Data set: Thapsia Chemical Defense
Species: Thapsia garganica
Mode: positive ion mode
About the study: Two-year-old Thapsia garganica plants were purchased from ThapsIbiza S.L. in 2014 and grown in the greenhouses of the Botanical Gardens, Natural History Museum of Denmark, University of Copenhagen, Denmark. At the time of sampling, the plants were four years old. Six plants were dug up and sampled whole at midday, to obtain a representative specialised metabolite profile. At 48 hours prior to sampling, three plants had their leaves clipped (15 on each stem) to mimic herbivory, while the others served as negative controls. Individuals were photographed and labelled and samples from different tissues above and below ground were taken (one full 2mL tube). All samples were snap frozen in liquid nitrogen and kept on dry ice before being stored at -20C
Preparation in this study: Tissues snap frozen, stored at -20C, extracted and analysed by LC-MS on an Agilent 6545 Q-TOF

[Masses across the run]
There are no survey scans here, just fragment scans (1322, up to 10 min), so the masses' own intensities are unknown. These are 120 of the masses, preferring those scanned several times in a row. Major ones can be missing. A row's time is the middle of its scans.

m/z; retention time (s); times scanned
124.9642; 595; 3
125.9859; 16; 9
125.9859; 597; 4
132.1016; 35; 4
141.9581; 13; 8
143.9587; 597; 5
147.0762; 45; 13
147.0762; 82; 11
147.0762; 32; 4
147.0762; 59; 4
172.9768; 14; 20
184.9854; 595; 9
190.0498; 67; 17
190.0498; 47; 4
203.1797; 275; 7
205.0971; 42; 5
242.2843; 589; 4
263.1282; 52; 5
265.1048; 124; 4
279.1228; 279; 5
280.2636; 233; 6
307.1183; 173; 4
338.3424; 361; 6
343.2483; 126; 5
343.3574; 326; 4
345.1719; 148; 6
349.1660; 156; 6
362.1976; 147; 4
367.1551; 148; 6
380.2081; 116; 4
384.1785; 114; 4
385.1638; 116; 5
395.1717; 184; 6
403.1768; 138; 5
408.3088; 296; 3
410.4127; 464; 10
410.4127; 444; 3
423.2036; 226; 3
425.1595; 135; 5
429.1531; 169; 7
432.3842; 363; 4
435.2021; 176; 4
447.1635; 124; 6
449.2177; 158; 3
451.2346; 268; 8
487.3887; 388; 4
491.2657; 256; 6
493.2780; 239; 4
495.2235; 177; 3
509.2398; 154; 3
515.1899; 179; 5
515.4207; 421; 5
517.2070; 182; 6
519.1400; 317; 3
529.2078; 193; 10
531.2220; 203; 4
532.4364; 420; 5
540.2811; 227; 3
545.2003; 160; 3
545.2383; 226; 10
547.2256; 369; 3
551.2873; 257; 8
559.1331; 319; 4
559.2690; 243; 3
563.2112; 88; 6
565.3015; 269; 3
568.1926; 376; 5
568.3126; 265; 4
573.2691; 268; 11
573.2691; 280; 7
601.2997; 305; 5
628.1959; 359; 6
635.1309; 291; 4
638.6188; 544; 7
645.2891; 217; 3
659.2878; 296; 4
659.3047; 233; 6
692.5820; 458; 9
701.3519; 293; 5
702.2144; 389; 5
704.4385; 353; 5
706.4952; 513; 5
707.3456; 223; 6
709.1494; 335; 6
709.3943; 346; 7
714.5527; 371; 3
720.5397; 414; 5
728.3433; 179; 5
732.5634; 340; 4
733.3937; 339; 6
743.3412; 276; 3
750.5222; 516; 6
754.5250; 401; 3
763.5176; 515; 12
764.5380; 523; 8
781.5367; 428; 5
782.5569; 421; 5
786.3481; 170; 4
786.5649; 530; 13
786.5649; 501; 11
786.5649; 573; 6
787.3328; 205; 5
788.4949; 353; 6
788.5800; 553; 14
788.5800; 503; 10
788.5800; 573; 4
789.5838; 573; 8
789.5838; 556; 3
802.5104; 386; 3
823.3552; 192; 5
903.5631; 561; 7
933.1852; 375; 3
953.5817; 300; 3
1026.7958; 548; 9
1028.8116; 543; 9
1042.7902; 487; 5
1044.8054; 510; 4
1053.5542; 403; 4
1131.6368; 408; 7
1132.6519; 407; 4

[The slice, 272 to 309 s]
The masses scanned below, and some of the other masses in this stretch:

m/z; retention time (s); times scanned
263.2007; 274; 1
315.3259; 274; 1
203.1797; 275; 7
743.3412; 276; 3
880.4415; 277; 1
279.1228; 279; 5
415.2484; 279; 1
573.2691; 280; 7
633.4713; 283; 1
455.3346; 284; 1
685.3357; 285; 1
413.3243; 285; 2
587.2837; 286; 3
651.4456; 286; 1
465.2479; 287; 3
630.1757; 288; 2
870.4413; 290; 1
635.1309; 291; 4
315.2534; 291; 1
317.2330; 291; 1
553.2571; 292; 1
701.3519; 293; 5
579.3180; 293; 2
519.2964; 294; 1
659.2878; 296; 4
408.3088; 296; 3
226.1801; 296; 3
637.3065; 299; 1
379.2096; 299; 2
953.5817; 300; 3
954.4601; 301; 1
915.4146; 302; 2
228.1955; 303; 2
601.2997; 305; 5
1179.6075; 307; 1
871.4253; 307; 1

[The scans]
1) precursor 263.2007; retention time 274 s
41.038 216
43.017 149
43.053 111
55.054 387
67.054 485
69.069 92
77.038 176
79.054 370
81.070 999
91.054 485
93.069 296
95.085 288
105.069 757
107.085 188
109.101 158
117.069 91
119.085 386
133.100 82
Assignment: The ion is C17H27O2+. (p = 1.00).
Fragment ions:
- 133.100 = C10H13+
- 119.085 = C9H11+
- 117.069 = C9H9+
- 109.101 = C8H13+
- 107.085 = C8H11+
- 105.069 = C8H9+
- 95.085 = C7H11+
- 93.069 = C7H9+
- 91.054 = C7H7+
- 81.070 = C6H9+
- 79.054 = C6H7+
- 77.038 = C6H5+
- 69.069 = C5H9+
- 67.054 = C5H7+
- 55.054 = C4H7+
- 43.053 = C3H7+
- 43.017 = C2H3O+
- 41.038 = C3H5+

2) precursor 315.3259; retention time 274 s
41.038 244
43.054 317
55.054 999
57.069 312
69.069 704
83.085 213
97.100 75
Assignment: Formula candidates: C20H43O2+ 0.85. The first would be C20H42O2 as [M+H]+. If C20H43O2+: fragments: 97.100 C7H13+, 83.085 C6H11+, 69.069 C5H9+, 57.069 C4H9+, 55.054 C4H7+, 43.054 C3H7+, 41.038 C3H5+. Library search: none.

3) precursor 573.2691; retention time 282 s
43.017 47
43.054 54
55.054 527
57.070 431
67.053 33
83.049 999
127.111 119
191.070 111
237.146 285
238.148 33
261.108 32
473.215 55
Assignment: [M+Na]+ of C29H42O10, probably Neohelmanthicin B, CC=C(C)C(=O)OC(c1cc(OC)c2c(c1)OCO2)C(C)OC(=O)C(C)(O)C(C)OC(=O)CCCCCCC. (p = 0.76).
Structure candidates for C29H42O10 [M+Na]+, most likely first:
- Neohelmanthicin B, CC=C(C)C(=O)OC(c1cc(OC)c2c(c1)OCO2)C(C)OC(=O)C(C)(O)C(C)OC(=O)CCCCCCC, p=76%
- other, p=24%
Fragment ions:
- 191.070 = C11H11O3+
- 127.111 = C8H15O+ (*C(=O)CCCCCCC)
- 83.049 = C5H7O+ (*C(=O)C(C)=CC)
- 57.070 = C4H9+
- 55.054 = C4H7+
- 43.054 = C3H7+
- 43.017 = C2H3O+

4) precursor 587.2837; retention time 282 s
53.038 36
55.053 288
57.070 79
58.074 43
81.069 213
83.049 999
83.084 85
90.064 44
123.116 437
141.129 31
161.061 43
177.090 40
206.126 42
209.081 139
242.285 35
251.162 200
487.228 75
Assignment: Ion formula probably C30H44NaO10+. (p = 0.89).
Fragment ions:
- 487.228 = C25H36NaO8+
- 209.081 = C11H13O4+
- 177.090 = C11H13O2+
- 123.116 = C9H15+
- 83.084 = C6H11+
- 83.049 = C5H7O+
- 81.069 = C6H9+
- 57.070 = C4H9+
- 55.053 = C4H7+

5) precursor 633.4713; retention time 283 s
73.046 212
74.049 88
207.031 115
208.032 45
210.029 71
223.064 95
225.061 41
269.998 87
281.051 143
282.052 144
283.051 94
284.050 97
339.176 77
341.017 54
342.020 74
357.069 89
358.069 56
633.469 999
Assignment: No confident formula. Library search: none.

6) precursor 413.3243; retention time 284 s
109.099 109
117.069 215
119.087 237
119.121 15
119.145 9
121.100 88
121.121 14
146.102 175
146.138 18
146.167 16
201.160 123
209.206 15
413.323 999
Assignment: Small ions: 121.100 C9H13+, 117.069 C9H9+. No confident formula. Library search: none.

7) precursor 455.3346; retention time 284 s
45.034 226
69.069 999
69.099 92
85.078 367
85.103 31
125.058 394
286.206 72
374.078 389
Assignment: Small ions: 69.069 C5H9+, 45.034 C2H5O+. No confident formula. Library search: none.

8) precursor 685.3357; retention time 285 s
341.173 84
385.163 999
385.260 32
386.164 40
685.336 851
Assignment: Formula candidates: C41H49O9+ 0.14. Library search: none.

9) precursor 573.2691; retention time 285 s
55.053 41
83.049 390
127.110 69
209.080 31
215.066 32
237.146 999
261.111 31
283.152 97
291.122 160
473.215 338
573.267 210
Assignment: [M+Na]+ of C29H42O10, probably Neohelmanthicin B, CC=C(C)C(=O)OC(c1cc(OC)c2c(c1)OCO2)C(C)OC(=O)C(C)(O)C(C)OC(=O)CCCCCCC. (p = 0.71). Likely class: Benzodioxoles.
Structure candidates for C29H42O10 [M+Na]+, most likely first:
- Neohelmanthicin B, CC=C(C)C(=O)OC(c1cc(OC)c2c(c1)OCO2)C(C)OC(=O)C(C)(O)C(C)OC(=O)CCCCCCC, p=71%
- other, p=29%
Fragment ions:
- 573.267 = C29H42NaO10+ (precursor)
- 291.122 = C16H19O5+ (*C(C)C(OC(=O)C(C)=CC)c1cc(OC)c2c(c1)OCO2)
- 237.146 = C12H22NaO3+
- 127.110 = C8H15O+ (*C(=O)CCCCCCC)
- 83.049 = C5H7O+ (*C(=O)C(C)=CC)
- 55.053 = C4H7+

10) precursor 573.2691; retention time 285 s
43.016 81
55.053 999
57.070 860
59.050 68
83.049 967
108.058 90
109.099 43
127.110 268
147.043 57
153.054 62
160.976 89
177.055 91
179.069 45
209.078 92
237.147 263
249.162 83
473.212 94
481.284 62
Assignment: [M+Na]+ of C29H42O10, probably Neohelmanthicin B, CC=C(C)C(=O)OC(c1cc(OC)c2c(c1)OCO2)C(C)OC(=O)C(C)(O)C(C)OC(=O)CCCCCCC. (p = 0.75).
Structure candidates for C29H42O10 [M+Na]+, most likely first:
- Neohelmanthicin B, CC=C(C)C(=O)OC(c1cc(OC)c2c(c1)OCO2)C(C)OC(=O)C(C)(O)C(C)OC(=O)CCCCCCC, p=75%
- other, p=25%
Fragment ions:
- 209.078 = C9H14NaO4+
- 179.069 = C10H11O3+
- 177.055 = C10H9O3+
- 153.054 = C8H9O3+ (*c1cc(OC)c2c(c1)OCO2)
- 147.043 = C9H7O2+
- 127.110 = C8H15O+ (*C(=O)CCCCCCC)
- 83.049 = C5H7O+ (*C(=O)C(C)=CC)
- 59.050 = C3H7O+
- 57.070 = C4H9+
- 55.053 = C4H7+

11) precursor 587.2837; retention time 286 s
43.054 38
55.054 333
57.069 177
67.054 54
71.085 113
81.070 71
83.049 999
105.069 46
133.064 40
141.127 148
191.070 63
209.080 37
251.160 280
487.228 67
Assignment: C30H44NaO10+; most likely C30H44O10 as [M+Na]+. No structure assigned. (p = 0.89).
Structure candidates for C30H44O10 [M+Na]+, most likely first:
- CC=C(C)C(=O)OC(c1cc(OC)c2c(c1)OCO2)C(C)OC(=O)C(C)(O)C(C)OC(=O)CCCCCCCC (in silico), p=15%
- other, p=85%
Fragment ions:
- 251.160 = C13H24NaO3+
- 191.070 = C11H11O3+
- 141.127 = C9H17O+
- 105.069 = C8H9+
- 83.049 = C5H7O+
- 81.070 = C6H9+
- 71.085 = C5H11+
- 67.054 = C5H7+
- 57.069 = C4H9+
- 55.054 = C4H7+

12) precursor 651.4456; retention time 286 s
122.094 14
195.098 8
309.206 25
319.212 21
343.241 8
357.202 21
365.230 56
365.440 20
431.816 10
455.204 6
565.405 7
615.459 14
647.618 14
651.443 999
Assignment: Ion formula probably C35H64NaO9+.
Fragment ions:
- 651.443 = C35H64NaO9+ (precursor)
- 319.212 = C16H31O6+
- 309.206 = C18H29O4+
- 195.098 = C9H16NaO3+

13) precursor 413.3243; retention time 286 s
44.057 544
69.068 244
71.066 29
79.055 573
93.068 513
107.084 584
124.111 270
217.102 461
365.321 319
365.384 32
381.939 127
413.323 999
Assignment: Ion formula probably C22H46NaO5+. This scan alone may not settle the call.

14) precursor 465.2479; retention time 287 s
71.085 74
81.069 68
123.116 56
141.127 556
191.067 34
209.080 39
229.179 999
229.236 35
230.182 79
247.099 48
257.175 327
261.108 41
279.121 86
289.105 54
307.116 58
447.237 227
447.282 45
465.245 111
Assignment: Ion formula probably C25H37O8+. This scan alone may not settle the call. (p = 0.77).
Fragment ions:
- 465.245 = C25H37O8+ (precursor)
- 447.237 = C25H35O7+ loss of H2O
- 307.116 = C16H19O6+
- 289.105 = C16H17O5+
- 279.121 = C15H19O5+
- 257.175 = C14H25O4+
- 229.179 = C13H25O3+
- 141.127 = C9H17O+
- 123.116 = C9H15+
- 81.069 = C6H9+
- 71.085 = C5H11+

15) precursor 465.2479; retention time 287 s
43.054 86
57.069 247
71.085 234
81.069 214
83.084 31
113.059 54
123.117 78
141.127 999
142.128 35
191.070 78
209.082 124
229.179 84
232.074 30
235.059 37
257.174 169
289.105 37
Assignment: Ion formula probably C25H37O8+. This scan alone may not settle the call. (p = 0.77).
Fragment ions:
- 257.174 = C14H25O4+
- 229.179 = C13H25O3+
- 191.070 = C11H11O3+
- 141.127 = C9H17O+
- 123.117 = C9H15+
- 113.059 = C6H9O2+
- 81.069 = C6H9+
- 71.085 = C5H11+
- 57.069 = C4H9+
- 43.054 = C3H7+

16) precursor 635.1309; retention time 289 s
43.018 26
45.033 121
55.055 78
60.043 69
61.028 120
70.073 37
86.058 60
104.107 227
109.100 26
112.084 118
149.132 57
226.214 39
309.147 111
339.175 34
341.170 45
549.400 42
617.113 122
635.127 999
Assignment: Small ions: 149.132 C11H17+, 104.107 C5H14NO+, 61.028 C2H5O2+, 60.043 C2H6NO+, 55.055 C4H7+, 45.033 C2H5O+, 43.018 C2H3O+. No confident formula. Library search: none.

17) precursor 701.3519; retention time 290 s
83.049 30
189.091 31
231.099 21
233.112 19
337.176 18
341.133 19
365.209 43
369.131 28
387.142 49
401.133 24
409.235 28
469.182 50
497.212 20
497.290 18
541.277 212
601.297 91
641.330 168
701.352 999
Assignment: C36H54NaO12+; most likely C36H54O12 as [M+Na]+. No structure assigned. (p = 0.88).
Structure candidates for C36H54O12 [M+Na]+, most likely first:
- CC=C(C)C(=O)OC1C(C)=C2C(C1OC(=O)CCCCCCCCC)C(C)(OC(C)=O)CC(OC(=O)CCC)C1(O)C2OC(=O)C1(C)O (in silico), p=11%
- CC=C(C)C(=O)OC1C(C)=C2C(C1OC(=O)CCCCCCC)C(C)(OC(=O)CCC)CC(OC(=O)CCC)C1(O)C2OC(=O)C1(C)O, p=9%
- CC=C(C)C(=O)OC1C(C)=C2C(C1OC(=O)CCCCC(C)CC)C(C)(OC(C)=O)CC(OC(=O)C(C)CC)C1(O)C2OC(=O)C1(C)O, p=6%
- other, p=74%
Fragment ions:
- 701.352 = C36H54NaO12+ (precursor)
- 497.290 = C30H41O6+
- 497.212 = C26H34NaO8+
- 469.182 = C24H30NaO8+
- 337.176 = C20H26NaO3+
- 231.099 = C12H16NaO3+
- 189.091 = C12H13O2+
- 83.049 = C5H7O+

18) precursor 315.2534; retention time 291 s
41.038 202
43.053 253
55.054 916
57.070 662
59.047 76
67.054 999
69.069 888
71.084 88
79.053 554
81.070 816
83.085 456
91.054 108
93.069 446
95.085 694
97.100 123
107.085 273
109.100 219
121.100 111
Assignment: C18H35O4+; most likely C18H34O4 as [M+H]+. No structure assigned. (p = 0.87). Likely class: Fatty Acyls.
Fragment ions:
- 121.100 = C9H13+
- 109.100 = C8H13+
- 107.085 = C8H11+
- 97.100 = C7H13+
- 95.085 = C7H11+
- 93.069 = C7H9+
- 91.054 = C7H7+
- 83.085 = C6H11+
- 81.070 = C6H9+
- 79.053 = C6H7+
- 71.084 = C5H11+
- 69.069 = C5H9+
- 67.054 = C5H7+
- 57.070 = C4H9+
- 55.054 = C4H7+
- 43.053 = C3H7+
- 41.038 = C3H5+

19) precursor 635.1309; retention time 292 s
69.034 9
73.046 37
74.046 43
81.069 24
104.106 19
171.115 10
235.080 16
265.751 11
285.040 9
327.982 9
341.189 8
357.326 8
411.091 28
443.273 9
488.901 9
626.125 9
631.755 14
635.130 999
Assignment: Small ions: 104.106 C5H14NO+, 69.034 C4H5O+. No confident formula. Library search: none.

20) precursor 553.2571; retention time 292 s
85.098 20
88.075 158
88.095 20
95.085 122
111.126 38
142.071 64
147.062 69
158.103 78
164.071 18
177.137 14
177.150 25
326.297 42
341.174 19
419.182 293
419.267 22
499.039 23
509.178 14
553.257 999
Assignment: Ion formula probably C33H38NaO6+. This ion alone may not settle the call.

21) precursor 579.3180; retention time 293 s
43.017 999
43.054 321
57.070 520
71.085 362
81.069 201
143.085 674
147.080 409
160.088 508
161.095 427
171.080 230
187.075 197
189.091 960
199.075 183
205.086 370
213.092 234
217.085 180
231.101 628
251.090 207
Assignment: Ion formula probably C31H47O10+. (p = 0.77).
Fragment ions:
- 251.090 = C13H15O5+
- 231.101 = C14H15O3+
- 217.085 = C13H13O3+
- 213.092 = C14H13O2+
- 205.086 = C12H13O3+
- 199.075 = C13H11O2+
- 189.091 = C12H13O2+
- 187.075 = C12H11O2+
- 171.080 = C12H11O+
- 161.095 = C11H13O+
- 160.088 = C11H12O+•
- 147.080 = C10H11O+
- 143.085 = C11H11+
- 81.069 = C6H9+
- 71.085 = C5H11+
- 57.070 = C4H9+
- 43.054 = C3H7+
- 43.017 = C2H3O+

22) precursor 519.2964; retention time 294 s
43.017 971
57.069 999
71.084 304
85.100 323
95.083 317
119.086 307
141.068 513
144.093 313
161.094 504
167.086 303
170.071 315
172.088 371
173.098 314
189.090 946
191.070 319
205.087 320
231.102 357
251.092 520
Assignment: Ion formula probably C29H43O8+. This scan alone may not settle the call. (p = 0.74).
Fragment ions:
- 251.092 = C13H15O5+
- 231.102 = C14H15O3+
- 191.070 = C11H11O3+
- 189.090 = C12H13O2+
- 172.088 = C12H12O+•
- 170.071 = C12H10O+•
- 167.086 = C13H11+
- 144.093 = C11H12+•
- 119.086 = C9H11+
- 85.100 = C6H13+
- 71.084 = C5H11+
- 57.069 = C4H9+
- 43.017 = C2H3O+

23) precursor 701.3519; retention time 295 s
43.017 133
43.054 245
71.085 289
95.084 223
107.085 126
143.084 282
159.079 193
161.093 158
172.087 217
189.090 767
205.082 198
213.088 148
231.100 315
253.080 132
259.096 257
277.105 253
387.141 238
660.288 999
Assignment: Ion formula probably C36H54NaO12+. This scan alone may not settle the call. (p = 0.86).
Fragment ions:
- 259.096 = C15H15O4+
- 213.088 = C12H14NaO2+
- 205.082 = C10H14NaO3+
- 189.090 = C12H13O2+
- 172.087 = C12H12O+•
- 161.093 = C9H14NaO+
- 159.079 = C9H12NaO+
- 143.084 = C11H11+
- 107.085 = C8H11+
- 71.085 = C5H11+
- 43.054 = C3H7+
- 43.017 = C2H3O+

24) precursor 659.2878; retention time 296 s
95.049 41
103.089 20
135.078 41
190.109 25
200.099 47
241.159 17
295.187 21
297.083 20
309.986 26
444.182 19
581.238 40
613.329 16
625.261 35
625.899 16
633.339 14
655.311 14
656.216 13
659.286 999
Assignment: Precursor loses C6H6 to 581.238. No confident formula. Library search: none.

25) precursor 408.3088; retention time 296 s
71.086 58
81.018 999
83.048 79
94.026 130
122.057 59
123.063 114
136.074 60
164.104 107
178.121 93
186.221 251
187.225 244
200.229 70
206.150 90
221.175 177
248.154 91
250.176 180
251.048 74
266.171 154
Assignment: Small ions: 71.086 C5H11+. Formula candidates: C24H42NO4+ 0.29. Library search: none.

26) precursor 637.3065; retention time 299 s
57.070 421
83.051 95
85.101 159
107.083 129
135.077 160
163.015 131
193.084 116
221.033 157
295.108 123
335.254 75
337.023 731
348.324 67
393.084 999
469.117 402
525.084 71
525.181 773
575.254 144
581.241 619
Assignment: [M+H]+ of C33H50O8P2; best candidate, uncertain: CC(C)(C)c1ccc(OP2(=O)OCC3(CO2)COP(=O)(Oc2ccc(C(C)(C)C)cc2C(C)(C)C)OC3)c(C(C)(C)C)c1. (p = 0.61).
Structure candidates for C33H50O8P2 [M+H]+, most likely first:
- CC(C)(C)c1ccc(OP2(=O)OCC3(CO2)COP(=O)(Oc2ccc(C(C)(C)C)cc2C(C)(C)C)OC3)c(C(C)(C)C)c1, p=61%
- other, p=39%
Fragment ions:
- 581.241 = C29H43O8P2+ loss of C4H8
- 525.181 = C25H35O8P2+
- 469.117 = C21H27O8P2+
- 393.084 = C15H23O8P2+
- 221.033 = C4H15O6P2+
- 193.084 = C11H13O3+
- 163.015 = C5H8O4P+
- 85.101 = C6H13+
- 57.070 = C4H9+

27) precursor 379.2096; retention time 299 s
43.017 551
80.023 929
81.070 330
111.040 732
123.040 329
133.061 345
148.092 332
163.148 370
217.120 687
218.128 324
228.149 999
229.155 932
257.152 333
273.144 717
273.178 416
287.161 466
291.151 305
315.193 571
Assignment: C19H32NaO6+; most likely C19H32O6 as [M+Na]+. No structure assigned. This scan alone may not settle the call. (p = 0.72).
Fragment ions:
- 315.193 = C18H28NaO3+ loss of CH2O2 + H2O
- 287.161 = C16H24NaO3+ loss of C3H8O3
- 273.144 = C15H22NaO3+
- 229.155 = C14H22NaO+
- 217.120 = C12H18NaO2+
- 163.148 = C12H19+
- 133.061 = C7H10NaO+
- 123.040 = C5H8NaO2+
- 81.070 = C6H9+
- 43.017 = C2H3O+

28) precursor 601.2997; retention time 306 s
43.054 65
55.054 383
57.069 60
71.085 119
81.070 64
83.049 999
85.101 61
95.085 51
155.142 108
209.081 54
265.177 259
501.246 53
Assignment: C31H46NaO10+; most likely C31H46O10 as [M+Na]+. No structure assigned. (p = 0.92).
Structure candidates for C31H46O10 [M+Na]+, most likely first:
- CC=C(C)C(=O)OC(c1cc(OC)c2c(c1)OCO2)C(C)OC(=O)C(C)(O)C(C)OC(=O)CCCCCCCCC (in silico), p=22%
- other, p=78%
Fragment ions:
- 209.081 = C11H13O4+
- 155.142 = C10H19O+
- 95.085 = C7H11+
- 85.101 = C6H13+
- 83.049 = C5H7O+
- 81.070 = C6H9+
- 71.085 = C5H11+
- 57.069 = C4H9+
- 55.054 = C4H7+
- 43.054 = C3H7+

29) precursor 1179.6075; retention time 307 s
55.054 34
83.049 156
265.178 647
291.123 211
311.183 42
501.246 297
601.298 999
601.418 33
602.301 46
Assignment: Comes out with scan 28, and together they fit one molecule, C31H46O10, as [M+Na]+ there and [2M+Na]+ here. The ion is then C62H92NaO20+.
Fragment ions:
- 291.123 = C16H19O5+
- 83.049 = C5H7O+

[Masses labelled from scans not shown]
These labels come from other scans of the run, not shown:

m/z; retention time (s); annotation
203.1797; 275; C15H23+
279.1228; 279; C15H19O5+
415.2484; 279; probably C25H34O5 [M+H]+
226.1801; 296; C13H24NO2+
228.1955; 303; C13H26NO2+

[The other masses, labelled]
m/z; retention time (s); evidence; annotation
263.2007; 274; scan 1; C17H27O2+
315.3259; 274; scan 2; no label
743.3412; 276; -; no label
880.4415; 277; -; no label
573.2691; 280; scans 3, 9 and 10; likely Neohelmanthicin B, C29H42O10 [M+Na]+
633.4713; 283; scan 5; no label
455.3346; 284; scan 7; no label
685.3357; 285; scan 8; no label
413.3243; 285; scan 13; tentatively C22H46NaO5+
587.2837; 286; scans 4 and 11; probably C30H44O10 [M+Na]+
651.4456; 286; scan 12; tentatively C35H64NaO9+
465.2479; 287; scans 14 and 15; tentatively C25H37O8+
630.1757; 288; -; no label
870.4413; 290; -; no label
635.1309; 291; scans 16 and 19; no label
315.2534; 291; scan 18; probably C18H34O4 [M+H]+
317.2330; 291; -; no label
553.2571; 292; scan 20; tentatively C33H38NaO6+
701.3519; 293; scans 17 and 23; probably C36H54O12 [M+Na]+
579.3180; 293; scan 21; tentatively C31H47O10+
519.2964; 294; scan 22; tentatively C29H43O8+
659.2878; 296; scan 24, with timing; probably [M+Na]+ of the molecule that gives 637.3065 (C33H50O8P2), usually a lab contaminant
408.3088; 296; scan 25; no label
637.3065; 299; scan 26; tentatively CC(C)(C)c1ccc(OP2(=O)OCC3(CO2)COP(=O)(Oc2ccc(C(C)(C)C)cc2C(C)(C)C)OC3)c(C(C)(C)C)c1, C33H50O8P2 [M+H]+, usually a lab contaminant
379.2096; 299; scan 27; probably C19H32O6 [M+Na]+
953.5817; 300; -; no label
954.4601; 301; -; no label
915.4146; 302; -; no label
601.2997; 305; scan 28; probably C31H46O10 [M+Na]+
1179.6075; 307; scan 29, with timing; probably [2M+Na]+ of the molecule that gives 601.2997 (C31H46O10)
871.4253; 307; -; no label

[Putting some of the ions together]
- At 299 s, 2 masses probably come from one molecule, tentatively CC(C)(C)c1ccc(OP2(=O)OCC3(CO2)COP(=O)(Oc2ccc(C(C)(C)C)cc2C(C)(C)C)OC3)c(C(C)(C)C)c1 (C33H50O8P2), usually a lab contaminant: 637.3065 [M+H]+ and 659.2878 [M+Na]+.
- At 305 s, 2 masses probably come from one molecule, C31H46O10: 601.2997 [M+Na]+ and 1179.6075 [2M+Na]+.